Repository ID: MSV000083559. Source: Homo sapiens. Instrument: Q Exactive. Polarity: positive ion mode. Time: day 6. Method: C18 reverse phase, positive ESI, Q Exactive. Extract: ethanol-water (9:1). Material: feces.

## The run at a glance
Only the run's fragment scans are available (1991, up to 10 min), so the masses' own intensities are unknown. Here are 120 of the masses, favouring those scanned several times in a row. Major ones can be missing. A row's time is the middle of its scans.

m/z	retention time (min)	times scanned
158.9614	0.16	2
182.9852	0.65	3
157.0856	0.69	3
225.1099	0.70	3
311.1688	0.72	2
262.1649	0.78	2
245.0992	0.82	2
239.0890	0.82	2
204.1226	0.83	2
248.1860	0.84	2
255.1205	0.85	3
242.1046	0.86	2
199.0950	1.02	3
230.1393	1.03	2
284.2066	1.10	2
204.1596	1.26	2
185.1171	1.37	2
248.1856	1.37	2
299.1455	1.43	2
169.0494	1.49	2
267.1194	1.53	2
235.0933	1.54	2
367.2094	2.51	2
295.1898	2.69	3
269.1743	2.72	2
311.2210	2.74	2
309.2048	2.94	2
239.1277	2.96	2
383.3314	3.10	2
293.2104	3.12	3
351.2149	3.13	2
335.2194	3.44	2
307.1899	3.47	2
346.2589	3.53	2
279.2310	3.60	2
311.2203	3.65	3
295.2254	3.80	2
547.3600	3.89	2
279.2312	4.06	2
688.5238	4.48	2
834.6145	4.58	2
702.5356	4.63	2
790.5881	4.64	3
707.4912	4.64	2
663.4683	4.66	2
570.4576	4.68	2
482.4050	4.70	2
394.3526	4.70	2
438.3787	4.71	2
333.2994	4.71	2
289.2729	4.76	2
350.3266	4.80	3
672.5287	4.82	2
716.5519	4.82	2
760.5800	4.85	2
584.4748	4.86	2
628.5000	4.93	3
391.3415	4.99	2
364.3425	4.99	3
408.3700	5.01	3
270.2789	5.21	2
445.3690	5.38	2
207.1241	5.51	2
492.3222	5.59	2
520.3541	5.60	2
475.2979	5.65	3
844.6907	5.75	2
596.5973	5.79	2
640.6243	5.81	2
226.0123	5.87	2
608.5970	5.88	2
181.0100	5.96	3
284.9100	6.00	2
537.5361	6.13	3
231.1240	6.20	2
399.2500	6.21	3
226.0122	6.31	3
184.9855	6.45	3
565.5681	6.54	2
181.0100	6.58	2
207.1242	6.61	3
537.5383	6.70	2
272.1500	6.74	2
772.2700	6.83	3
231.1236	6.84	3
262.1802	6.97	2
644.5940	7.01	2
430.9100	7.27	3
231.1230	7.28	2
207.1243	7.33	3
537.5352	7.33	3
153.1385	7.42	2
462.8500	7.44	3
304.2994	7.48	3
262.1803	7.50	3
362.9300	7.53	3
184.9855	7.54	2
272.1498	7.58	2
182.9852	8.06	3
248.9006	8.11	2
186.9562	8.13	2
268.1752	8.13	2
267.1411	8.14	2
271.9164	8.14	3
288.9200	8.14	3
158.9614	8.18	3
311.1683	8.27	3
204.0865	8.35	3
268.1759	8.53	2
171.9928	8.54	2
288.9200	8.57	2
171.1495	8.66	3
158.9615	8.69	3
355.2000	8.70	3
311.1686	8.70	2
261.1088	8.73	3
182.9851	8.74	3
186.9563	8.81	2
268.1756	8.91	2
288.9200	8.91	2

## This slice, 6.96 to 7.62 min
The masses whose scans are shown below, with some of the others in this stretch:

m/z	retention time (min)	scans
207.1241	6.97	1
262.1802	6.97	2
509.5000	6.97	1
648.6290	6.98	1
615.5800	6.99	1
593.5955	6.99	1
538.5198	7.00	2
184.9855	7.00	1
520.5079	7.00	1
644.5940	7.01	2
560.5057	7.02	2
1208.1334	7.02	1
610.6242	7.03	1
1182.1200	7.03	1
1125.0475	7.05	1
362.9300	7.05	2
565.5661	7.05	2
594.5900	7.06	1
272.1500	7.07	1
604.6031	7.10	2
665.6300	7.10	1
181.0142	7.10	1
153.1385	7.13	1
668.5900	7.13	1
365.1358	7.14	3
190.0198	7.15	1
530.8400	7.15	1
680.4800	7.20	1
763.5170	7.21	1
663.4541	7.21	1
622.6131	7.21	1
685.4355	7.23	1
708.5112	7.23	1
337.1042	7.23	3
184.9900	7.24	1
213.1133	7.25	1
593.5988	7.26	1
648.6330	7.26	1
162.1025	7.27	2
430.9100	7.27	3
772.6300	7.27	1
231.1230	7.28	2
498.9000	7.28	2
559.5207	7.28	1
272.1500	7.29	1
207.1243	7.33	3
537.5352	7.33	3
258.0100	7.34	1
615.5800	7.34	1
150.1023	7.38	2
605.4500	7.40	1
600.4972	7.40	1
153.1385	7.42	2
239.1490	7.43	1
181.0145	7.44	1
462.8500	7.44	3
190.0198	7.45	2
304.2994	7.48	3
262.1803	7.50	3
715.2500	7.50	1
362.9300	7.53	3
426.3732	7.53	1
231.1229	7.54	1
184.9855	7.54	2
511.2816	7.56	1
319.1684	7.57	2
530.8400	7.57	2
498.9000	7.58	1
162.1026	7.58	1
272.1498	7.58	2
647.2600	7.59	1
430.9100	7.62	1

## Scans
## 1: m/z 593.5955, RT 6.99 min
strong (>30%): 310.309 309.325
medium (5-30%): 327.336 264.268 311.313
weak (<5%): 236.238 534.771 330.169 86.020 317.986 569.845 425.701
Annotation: Likely CCCCCCCCCCCCCCCCCC(=O)NCCNC(=O)CCCCCCCCCCCCCCCCC or a close isomer (C38H76N2O2, [M+H]+). Class: Fatty Acyls.
Assigned peaks: 327.336: C20H43N2O+; 310.309: C20H40NO+; 309.325: C20H41N2+; 264.268: C18H34N+; 236.238: C16H30N+

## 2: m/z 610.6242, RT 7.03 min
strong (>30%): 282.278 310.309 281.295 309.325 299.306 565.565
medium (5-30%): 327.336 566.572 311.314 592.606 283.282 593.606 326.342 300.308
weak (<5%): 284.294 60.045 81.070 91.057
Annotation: Appears at about the same time as scan 1, and together they fit one molecule, C38H76N2O2, as [M+H]+ there and [M+NH4]+ here. So this ion is probably C38H80N3O2+.
Assigned peaks: 565.565: C36H73N2O2+ (C2H7N lost); 327.336: C20H43N2O+; 326.342: C21H44NO+; 310.309: C20H40NO+; 309.325: C20H41N2+; 299.306: C18H39N2O+; 284.294: C18H38NO+; 282.278: C18H36NO+; 281.295: C18H37N2+; 81.070: C6H9+; 60.045: C2H6NO+

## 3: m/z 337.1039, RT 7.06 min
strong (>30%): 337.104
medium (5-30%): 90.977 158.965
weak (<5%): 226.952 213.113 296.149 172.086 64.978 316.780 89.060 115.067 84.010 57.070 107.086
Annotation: Ion formula probably C18H18NaO5+. This ion alone may not settle the call.

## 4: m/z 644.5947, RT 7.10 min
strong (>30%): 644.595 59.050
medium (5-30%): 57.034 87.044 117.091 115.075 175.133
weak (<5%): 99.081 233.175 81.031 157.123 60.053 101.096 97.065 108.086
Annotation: Probably Cer 40:1;O2, C40H79NO3, as [M+Na]+. This ion alone may not settle the call.
Assigned peaks: 644.595: C40H79NNaO3+ precursor; 175.133: C9H19O3+; 157.123: C9H17O2+; 117.091: C6H13O2+; 115.075: C6H11O2+; 101.096: C6H13O+; 99.081: C6H11O+; 87.044: C4H7O2+; 81.031: C3H6NaO+; 59.050: C3H7O+; 57.034: C3H5O+

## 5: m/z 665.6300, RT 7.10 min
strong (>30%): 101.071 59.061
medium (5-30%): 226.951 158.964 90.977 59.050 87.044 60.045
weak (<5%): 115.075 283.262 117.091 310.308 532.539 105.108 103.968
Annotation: Fragments with one fitting formula: 101.071 C4H9N2O+, 87.044 C4H7O2+, 60.045 C2H6NO+, 59.061 C2H7N2+, 59.050 C3H7O+.

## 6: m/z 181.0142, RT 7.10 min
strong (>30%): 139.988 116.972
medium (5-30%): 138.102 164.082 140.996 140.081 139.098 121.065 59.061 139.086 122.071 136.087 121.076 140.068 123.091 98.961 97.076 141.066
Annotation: Likely nickel adduct ion: NiC6H9N3+.

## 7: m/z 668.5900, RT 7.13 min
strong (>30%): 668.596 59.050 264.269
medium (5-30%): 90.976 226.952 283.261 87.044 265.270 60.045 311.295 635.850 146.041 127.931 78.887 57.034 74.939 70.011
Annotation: A weak lead: Cer 42:3;O2, C42H79NO3, [M+Na]+. This ion alone may not settle the call.
Assigned peaks: 668.596: C42H79NNaO3+ precursor; 311.295: C20H39O2+; 264.269: C18H34N+; 87.044: C4H7O2+; 60.045: C2H6NO+; 59.050: C3H7O+; 57.034: C3H5O+

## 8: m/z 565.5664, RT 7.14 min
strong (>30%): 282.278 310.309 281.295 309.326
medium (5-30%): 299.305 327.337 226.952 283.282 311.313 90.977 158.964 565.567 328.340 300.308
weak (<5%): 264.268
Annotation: Likely N-[2-(hexadecanoylamino)ethyl]octadecanamide, CCCCCCCCCCCCCCCCCC(=O)NCCNC(=O)CCCCCCCCCCCCCCC or a close isomer (C36H72N2O2, [M+H]+). Class: Fatty Acyls.
Assigned peaks: 565.567: C36H73N2O2+ precursor; 327.337: C20H43N2O+; 310.309: C20H40NO+; 309.326: C20H41N2+; 299.305: C18H39N2O+; 282.278: C18H36NO+; 281.295: C18H37N2+

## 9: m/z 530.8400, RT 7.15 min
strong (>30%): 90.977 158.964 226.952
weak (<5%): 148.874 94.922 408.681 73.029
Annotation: Likely salt cluster ion: C5H9O12Cl2Na7K+.

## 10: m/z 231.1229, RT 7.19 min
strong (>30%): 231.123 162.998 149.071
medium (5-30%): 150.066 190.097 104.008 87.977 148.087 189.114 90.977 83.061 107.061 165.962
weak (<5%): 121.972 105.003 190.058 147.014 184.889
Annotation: Ion formula probably C12H15N4O+. This spectrum alone may not be enough to confirm it.
Assigned peaks: 231.123: C12H15N4O+ precursor; 190.097: C10H12N3O+ (C2H3N lost); 189.114: C10H13N4+ (C2H2O lost); 150.066: C7H8N3O+ (C5H7N lost); 149.071: C8H9N2O+ (C4H6N2 lost); 148.087: C8H10N3+ (C4H5NO lost); 107.061: C6H7N2+; 83.061: C4H7N2+

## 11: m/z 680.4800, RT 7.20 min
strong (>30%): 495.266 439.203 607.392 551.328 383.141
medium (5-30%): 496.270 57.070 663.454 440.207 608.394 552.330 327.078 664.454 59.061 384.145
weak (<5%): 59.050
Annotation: Likely Tris(2,4-di-tert-butylphenyl)phosphate, CC(C)(C)c1ccc(OP(=O)(Oc2ccc(C(C)(C)C)cc2C(C)(C)C)Oc2ccc(C(C)(C)C)cc2C(C)(C)C)c(C(C)(C)C)c1 (C42H63O4P, [M+NH4]+). Class: Organic phosphoric acids and derivatives.
Structure candidates for C42H63O4P [M+NH4]+, most likely first: Tris(2,4-di-tert-butylphenyl)phosphate, CC(C)(C)c1ccc(OP(=O)(Oc2ccc(C(C)(C)C)cc2C(C)(C)C)Oc2ccc(C(C)(C)C)cc2C(C)(C)C)c(C(C)(C)C)c1: 86%; other: 14%
Assigned peaks: 663.454: C42H64O4P+ (NH3 lost); 607.392: C38H56O4P+ (C4H11N lost); 551.328: C34H48O4P+; 495.266: C30H40O4P+; 439.203: C26H32O4P+; 383.141: C22H24O4P+; 327.078: C18H16O4P+; 57.070: C4H9+ (*C(C)(C)C)

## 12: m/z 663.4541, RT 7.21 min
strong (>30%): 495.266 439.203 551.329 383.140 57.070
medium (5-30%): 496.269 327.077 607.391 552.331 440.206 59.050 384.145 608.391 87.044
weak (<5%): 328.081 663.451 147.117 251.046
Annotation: Comes out with scan 11, and the two masses fit one molecule, C42H63O4P, as [M+NH4]+ there and [M+H]+ here. Level 2: Tris(2,4-di-tert-butylphenyl)phosphate | C42H63O4P | [M+H]+ | CC(C)(C)c1ccc(OP(=O)(Oc2ccc(C(C)(C)C)cc2C(C)(C)C)Oc2ccc(C(C)(C)C)cc2C(C)(C)C)c(C(C)(C)C)c1. Class: Organic acids and derivatives / Organic phosphoric acids and derivatives.
Assigned peaks: 663.451: C42H64O4P+ precursor; 607.391: C38H56O4P+ (C4H8 lost); 551.329: C34H48O4P+; 495.266: C30H40O4P+; 439.203: C26H32O4P+; 383.140: C22H24O4P+; 327.077: C18H16O4P+

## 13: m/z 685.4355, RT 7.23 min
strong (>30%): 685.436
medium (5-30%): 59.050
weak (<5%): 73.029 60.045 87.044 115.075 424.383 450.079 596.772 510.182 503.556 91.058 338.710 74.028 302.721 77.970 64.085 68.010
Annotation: Elutes with scan 11, and together they fit one molecule, C42H63O4P, as [M+NH4]+ there and [M+Na]+ here. The ion is then C42H63NaO4P+.

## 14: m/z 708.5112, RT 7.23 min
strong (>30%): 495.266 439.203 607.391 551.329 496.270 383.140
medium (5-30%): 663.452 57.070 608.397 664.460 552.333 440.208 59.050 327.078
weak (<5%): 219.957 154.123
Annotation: Mass differences fit C2H7N to 663.452. Fragments with one fitting formula: 59.050 C3H7O+, 57.070 C4H9+.

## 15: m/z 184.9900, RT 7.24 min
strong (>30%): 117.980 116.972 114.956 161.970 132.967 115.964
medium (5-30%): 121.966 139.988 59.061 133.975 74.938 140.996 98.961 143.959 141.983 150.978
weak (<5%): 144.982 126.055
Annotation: Reads as inorganic or metal-containing ion.

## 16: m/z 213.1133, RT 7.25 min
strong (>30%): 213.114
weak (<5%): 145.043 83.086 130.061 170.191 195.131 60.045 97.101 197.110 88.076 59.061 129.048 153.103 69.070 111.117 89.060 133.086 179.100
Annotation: Ion formula probably C12H13N4+. This ion alone may not settle the call.

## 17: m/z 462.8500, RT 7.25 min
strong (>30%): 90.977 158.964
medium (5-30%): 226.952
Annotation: Likely salt cluster ion: C4H8O10Cl2Na6K+.

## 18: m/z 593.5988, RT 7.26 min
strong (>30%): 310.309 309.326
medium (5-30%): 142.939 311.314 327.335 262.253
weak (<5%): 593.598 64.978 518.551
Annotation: Likely CCCCCCCCCCCCCCCCCC(=O)NCCNC(=O)CCCCCCCCCCCCCCCCC or a close isomer (C38H76N2O2, [M+H]+). Class: Fatty Acyls.
Assigned peaks: 593.598: C38H77N2O2+ precursor; 327.335: C20H43N2O+; 310.309: C20H40NO+; 309.326: C20H41N2+; 262.253: C18H32N+

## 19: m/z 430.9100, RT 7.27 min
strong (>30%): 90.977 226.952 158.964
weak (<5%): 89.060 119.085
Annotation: Reads as salt cluster ion.

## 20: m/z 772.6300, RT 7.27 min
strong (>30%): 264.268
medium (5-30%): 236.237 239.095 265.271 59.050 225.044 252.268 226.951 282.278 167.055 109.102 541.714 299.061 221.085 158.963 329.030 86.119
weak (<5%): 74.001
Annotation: Likely formula C44H85NO9 ([M+H]+, ion C44H86NO9+).
Assigned peaks: 282.278: C18H36NO+; 264.268: C18H34N+; 252.268: C17H34N+; 239.095: C15H13NO2+•; 236.237: C16H30N+; 167.055: C5H11O6+; 109.102: C8H13+; 59.050: C3H7O+

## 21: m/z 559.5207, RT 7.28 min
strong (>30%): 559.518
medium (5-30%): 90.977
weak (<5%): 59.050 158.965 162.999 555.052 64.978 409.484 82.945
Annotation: Reads as inorganic or metal-containing ion.

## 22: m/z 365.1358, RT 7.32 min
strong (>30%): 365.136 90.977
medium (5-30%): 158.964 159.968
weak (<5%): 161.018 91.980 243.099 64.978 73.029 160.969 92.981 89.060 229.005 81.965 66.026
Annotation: Composition C20H22NaO5+; not identified further. This ion alone may not settle the call.

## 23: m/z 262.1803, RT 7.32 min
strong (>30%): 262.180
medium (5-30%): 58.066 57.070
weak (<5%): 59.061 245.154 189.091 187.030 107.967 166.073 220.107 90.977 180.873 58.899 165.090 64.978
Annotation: Ion formula probably C16H24NO2+. A better scan would help confirm this.
Assigned peaks: 262.180: C16H24NO2+ precursor; 245.154: C16H21O2+ (NH3 lost); 189.091: C12H13O2+ (C4H11N lost); 58.066: C3H8N+; 57.070: C4H9+

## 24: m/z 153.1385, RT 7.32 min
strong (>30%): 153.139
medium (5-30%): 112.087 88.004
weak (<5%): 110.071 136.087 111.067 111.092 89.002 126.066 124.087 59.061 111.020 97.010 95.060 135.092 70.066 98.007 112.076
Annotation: Ion formula probably C9H17N2+. A better scan would help confirm this.

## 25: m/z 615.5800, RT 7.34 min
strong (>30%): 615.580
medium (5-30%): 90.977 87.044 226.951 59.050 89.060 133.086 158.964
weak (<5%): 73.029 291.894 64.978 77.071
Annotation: Comes out with scan 18, and together they fit one molecule, C38H76N2O2, as [M+H]+ there and [M+Na]+ here. That would make the ion C38H76N2NaO2+.
Assigned peaks: 615.580: C38H76N2NaO2+ precursor; 87.044: C4H7O2+; 77.071: C2H9N2O+; 73.029: C3H5O2+; 59.050: C3H7O+

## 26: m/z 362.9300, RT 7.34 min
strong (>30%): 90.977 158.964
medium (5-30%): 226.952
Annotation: Reads as salt cluster ion.

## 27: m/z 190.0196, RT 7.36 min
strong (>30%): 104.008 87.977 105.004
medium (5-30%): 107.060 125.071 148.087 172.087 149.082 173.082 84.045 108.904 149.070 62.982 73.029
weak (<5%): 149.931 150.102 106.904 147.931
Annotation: Unassigned.

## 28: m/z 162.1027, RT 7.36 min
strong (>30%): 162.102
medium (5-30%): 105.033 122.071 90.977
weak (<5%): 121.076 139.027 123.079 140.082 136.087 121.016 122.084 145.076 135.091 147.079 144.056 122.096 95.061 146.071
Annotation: Composition C9H12N3+; not identified further.

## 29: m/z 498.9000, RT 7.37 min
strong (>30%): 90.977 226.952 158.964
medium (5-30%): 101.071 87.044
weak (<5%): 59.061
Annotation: Reads as salt cluster ion.

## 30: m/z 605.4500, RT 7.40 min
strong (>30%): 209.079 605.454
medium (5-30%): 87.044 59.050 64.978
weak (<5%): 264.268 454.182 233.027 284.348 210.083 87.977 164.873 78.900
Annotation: Ion formula probably C38H62NaO4+. This ion alone may not settle the call.
Assigned peaks: 605.454: C38H62NaO4+ precursor; 209.079: C9H14NaO4+; 87.044: C4H7O2+; 59.050: C3H7O+

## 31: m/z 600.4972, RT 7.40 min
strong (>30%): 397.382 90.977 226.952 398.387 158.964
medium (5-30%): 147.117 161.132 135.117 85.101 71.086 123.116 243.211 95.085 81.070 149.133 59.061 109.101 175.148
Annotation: Likely formula C38H62O4 ([M+NH4]+, ion C38H66NO4+).
Structure candidates for C38H62O4 [M+NH4]+, most likely first: CCC(CCC(C)C1CCC2C3CC=C4CC(OC(=O)CC5(CC(=O)O)CCCC5)CCC4(C)C3CCC12C)C(C)C (in silico): 11%; other: 89%
Assigned peaks: 397.382: C29H49+; 243.211: C18H27+; 175.148: C13H19+; 161.132: C12H17+; 149.133: C11H17+; 147.117: C11H15+; 135.117: C10H15+; 123.116: C9H15+; 109.101: C8H13+; 95.085: C7H11+; 85.101: C6H13+; 81.070: C6H9+; 71.086: C5H11+

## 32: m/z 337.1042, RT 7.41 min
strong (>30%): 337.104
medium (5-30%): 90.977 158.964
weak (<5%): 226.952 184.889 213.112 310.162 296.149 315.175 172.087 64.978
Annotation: Composition C18H18NaO5+; not identified further. This ion alone may not settle the call.

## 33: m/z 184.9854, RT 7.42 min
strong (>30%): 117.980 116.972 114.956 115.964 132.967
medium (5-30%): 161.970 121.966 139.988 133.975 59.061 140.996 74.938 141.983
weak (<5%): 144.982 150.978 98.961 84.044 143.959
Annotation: Reads as inorganic or metal-containing ion.

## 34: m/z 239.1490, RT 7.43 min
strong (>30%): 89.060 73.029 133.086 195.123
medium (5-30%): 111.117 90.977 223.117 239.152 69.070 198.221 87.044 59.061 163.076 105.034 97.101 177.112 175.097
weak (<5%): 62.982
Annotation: Likely pentaethylene glycol, OCCOCCOCCOCCOCCO (C10H22O6, [M+H]+). Class: Organooxygen compounds.
Structure candidates for C10H22O6 [M+H]+, most likely first: pentaethylene glycol, OCCOCCOCCOCCOCCO: 86%; other: 14%
Assigned peaks: 223.117: C9H19O6+ (CH4 lost); 195.123: C8H19O5+ (C2H4O lost); 177.112: C8H17O4+ (*CCOCCOCCOCCO); 175.097: C8H15O4+; 133.086: C6H13O3+ (*CCOCCOCCO); 111.117: C8H15+; 105.034: C7H5O+; 97.101: C7H13+; 89.060: C4H9O2+ (*CCOCCO); 87.044: C4H7O2+; 73.029: C3H5O2+; 69.070: C5H9+

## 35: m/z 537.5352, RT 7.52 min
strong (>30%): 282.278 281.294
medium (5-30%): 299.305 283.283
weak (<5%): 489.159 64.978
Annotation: [M+H]+ of C34H68N2O2; a weak lead is N-[2-(hexadecanoylamino)ethyl]hexadecanamide, CCCCCCCCCCCCCCCC(=O)NCCNC(=O)CCCCCCCCCCCCCCC or something close to it. Class: Fatty Acyls.
Assigned peaks: 299.305: C18H39N2O+; 282.278: C18H36NO+; 281.294: C18H37N2+

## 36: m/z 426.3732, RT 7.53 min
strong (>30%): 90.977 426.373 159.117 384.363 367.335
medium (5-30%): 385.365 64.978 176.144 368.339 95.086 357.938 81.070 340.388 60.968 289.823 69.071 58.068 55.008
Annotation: Ion formula probably C29H48NO+. A better scan would help confirm this.

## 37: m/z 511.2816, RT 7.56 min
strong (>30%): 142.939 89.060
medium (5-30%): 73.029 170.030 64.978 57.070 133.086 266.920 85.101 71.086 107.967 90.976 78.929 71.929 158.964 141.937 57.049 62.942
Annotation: Fragments with one fitting formula: 133.086 C6H13O3+, 89.060 C4H9O2+, 85.101 C6H13+, 73.029 C3H5O2+, 71.086 C5H11+, 57.070 C4H9+. Possible markers: 89.060 (polyethylene glycol unit).

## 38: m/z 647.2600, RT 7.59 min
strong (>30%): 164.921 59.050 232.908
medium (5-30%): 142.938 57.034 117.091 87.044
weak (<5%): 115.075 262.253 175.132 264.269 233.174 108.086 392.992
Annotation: Fragments with one fitting formula: 87.044 C4H7O2+, 59.050 C3H7O+, 57.034 C3H5O+.

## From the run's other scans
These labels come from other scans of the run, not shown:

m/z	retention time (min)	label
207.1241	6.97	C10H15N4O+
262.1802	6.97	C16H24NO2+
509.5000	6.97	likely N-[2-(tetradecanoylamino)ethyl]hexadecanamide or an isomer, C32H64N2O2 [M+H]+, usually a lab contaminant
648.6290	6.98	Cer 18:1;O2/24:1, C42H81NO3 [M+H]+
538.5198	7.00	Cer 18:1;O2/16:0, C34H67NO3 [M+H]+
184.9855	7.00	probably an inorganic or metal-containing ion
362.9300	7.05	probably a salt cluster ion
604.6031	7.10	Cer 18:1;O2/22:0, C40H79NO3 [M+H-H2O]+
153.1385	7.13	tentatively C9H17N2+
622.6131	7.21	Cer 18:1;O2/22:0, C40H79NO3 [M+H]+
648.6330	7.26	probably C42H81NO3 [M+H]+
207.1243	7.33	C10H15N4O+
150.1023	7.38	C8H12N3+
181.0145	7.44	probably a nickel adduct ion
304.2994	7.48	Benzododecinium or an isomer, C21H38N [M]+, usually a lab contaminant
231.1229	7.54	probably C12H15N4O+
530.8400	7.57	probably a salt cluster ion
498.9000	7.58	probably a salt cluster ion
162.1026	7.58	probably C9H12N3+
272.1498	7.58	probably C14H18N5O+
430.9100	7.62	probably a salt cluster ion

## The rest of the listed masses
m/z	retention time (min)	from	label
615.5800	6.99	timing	probably [M+Na]+ of the molecule that gives 593.5955 (C38H76N2O2), usually a lab contaminant
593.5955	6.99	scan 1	likely CCCCCCCCCCCCCCCCCC(=O)NCCNC(=O)CCCCCCCCCCCCCCCCC or an isomer, C38H76N2O2 [M+H]+, usually a lab contaminant
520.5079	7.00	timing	probably [M+H-H2O]+ of the molecule that gives 538.5198 (Cer 18:1;O2/16:0)
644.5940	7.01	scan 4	likely Cer 40:1;O2, C40H79NO3 [M+Na]+
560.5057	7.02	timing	probably [M+Na]+ of the molecule that gives 538.5198 (Cer 18:1;O2/16:0)
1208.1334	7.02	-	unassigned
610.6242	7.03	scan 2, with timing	probably [M+NH4]+ of the molecule that gives 593.5955 (C38H76N2O2), usually a lab contaminant
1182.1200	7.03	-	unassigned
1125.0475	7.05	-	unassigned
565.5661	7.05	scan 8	likely N-[2-(hexadecanoylamino)ethyl]octadecanamide or an isomer, C36H72N2O2 [M+H]+, usually a lab contaminant
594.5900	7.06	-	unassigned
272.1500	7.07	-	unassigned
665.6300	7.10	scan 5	unassigned
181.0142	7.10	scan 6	probably a nickel adduct ion
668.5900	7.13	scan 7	tentatively Cer 42:3;O2, C42H79NO3 [M+Na]+
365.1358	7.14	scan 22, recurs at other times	probably C20H22NaO5+ (perhaps background, or a peak's tail)
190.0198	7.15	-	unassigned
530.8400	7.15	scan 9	probably a salt cluster ion
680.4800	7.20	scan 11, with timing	probably [M+NH4]+ of the molecule that gives 663.4541 (putatively Tris(2,4-di-tert-butylphenyl)phosphate), usually a lab contaminant
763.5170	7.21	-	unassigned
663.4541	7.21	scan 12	putatively Tris(2,4-di-tert-butylphenyl)phosphate, C42H63O4P [M+H]+, usually a lab contaminant
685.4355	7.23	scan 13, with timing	probably [M+Na]+ of the molecule that gives 663.4541 (putatively Tris(2,4-di-tert-butylphenyl)phosphate), usually a lab contaminant
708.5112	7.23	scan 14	unassigned
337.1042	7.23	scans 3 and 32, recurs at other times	tentatively C18H18NaO5+ (perhaps background, or a peak's tail)
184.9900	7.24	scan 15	probably an inorganic or metal-containing ion
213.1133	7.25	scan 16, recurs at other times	tentatively C12H13N4+ (perhaps background, or a peak's tail)
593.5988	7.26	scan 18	likely CCCCCCCCCCCCCCCCCC(=O)NCCNC(=O)CCCCCCCCCCCCCCCCC or an isomer, C38H76N2O2 [M+H]+, usually a lab contaminant
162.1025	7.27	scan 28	probably C9H12N3+
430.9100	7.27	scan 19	probably a salt cluster ion
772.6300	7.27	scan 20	probably C44H85NO9 [M+H]+
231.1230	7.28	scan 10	tentatively C12H15N4O+
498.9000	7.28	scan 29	probably a salt cluster ion
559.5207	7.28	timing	probably [M+Na]+ of the molecule that gives 537.5352 (tentatively N-[2-(hexadecanoylamino)ethyl]hexadecanamide or an isomer), usually a lab contaminant
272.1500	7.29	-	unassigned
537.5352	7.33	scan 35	tentatively N-[2-(hexadecanoylamino)ethyl]hexadecanamide or an isomer, C34H68N2O2 [M+H]+, usually a lab contaminant
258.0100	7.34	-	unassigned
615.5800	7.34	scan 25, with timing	probably [M+Na]+ of the molecule that gives 593.5988 (C38H76N2O2), usually a lab contaminant
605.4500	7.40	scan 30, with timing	probably [M+Na]+ of the molecule that gives 600.4972 (C38H62O4)
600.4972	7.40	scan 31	probably C38H62O4 [M+NH4]+
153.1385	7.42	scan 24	tentatively C9H17N2+
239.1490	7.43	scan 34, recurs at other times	likely pentaethylene glycol, C10H22O6 [M+H]+, usually a lab contaminant (perhaps background, or a peak's tail)
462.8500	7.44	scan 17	probably a salt cluster ion
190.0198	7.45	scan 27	unassigned
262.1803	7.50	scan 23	tentatively C16H24NO2+
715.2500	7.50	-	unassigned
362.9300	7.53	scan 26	probably a salt cluster ion
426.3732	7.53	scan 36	tentatively C29H48NO+
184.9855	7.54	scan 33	probably an inorganic or metal-containing ion
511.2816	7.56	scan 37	unassigned
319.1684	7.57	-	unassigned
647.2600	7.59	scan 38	unassigned

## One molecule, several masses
- At 6.99 min, 3 masses probably come from one molecule, likely CCCCCCCCCCCCCCCCCC(=O)NCCNC(=O)CCCCCCCCCCCCCCCCC or an isomer (C38H76N2O2), usually a lab contaminant: 593.5955 [M+H]+, 615.5800 [M+Na]+ and 610.6242 [M+NH4]+.
- At 7.00 min, 3 masses probably come from one molecule, Cer 18:1;O2/16:0 (C34H67NO3): 538.5198 [M+H]+, 560.5057 [M+Na]+ and 520.5079 [M+H-H2O]+.
- At 7.21 min, 3 masses probably come from one molecule, putatively Tris(2,4-di-tert-butylphenyl)phosphate (C42H63O4P), usually a lab contaminant: 663.4541 [M+H]+, 685.4355 [M+Na]+ and 680.4800 [M+NH4]+.
- At 7.26 min, 2 masses probably come from one molecule, likely CCCCCCCCCCCCCCCCCC(=O)NCCNC(=O)CCCCCCCCCCCCCCCCC or an isomer (C38H76N2O2), usually a lab contaminant: 593.5988 [M+H]+ and 615.5800 [M+Na]+.
- At 7.33 min, 2 masses probably come from one molecule, tentatively N-[2-(hexadecanoylamino)ethyl]hexadecanamide or an isomer (C34H68N2O2), usually a lab contaminant: 537.5352 [M+H]+ and 559.5207 [M+Na]+.
- At 7.40 min, 2 masses probably come from one molecule, C38H62O4: 600.4972 [M+NH4]+ and 605.4500 [M+Na]+.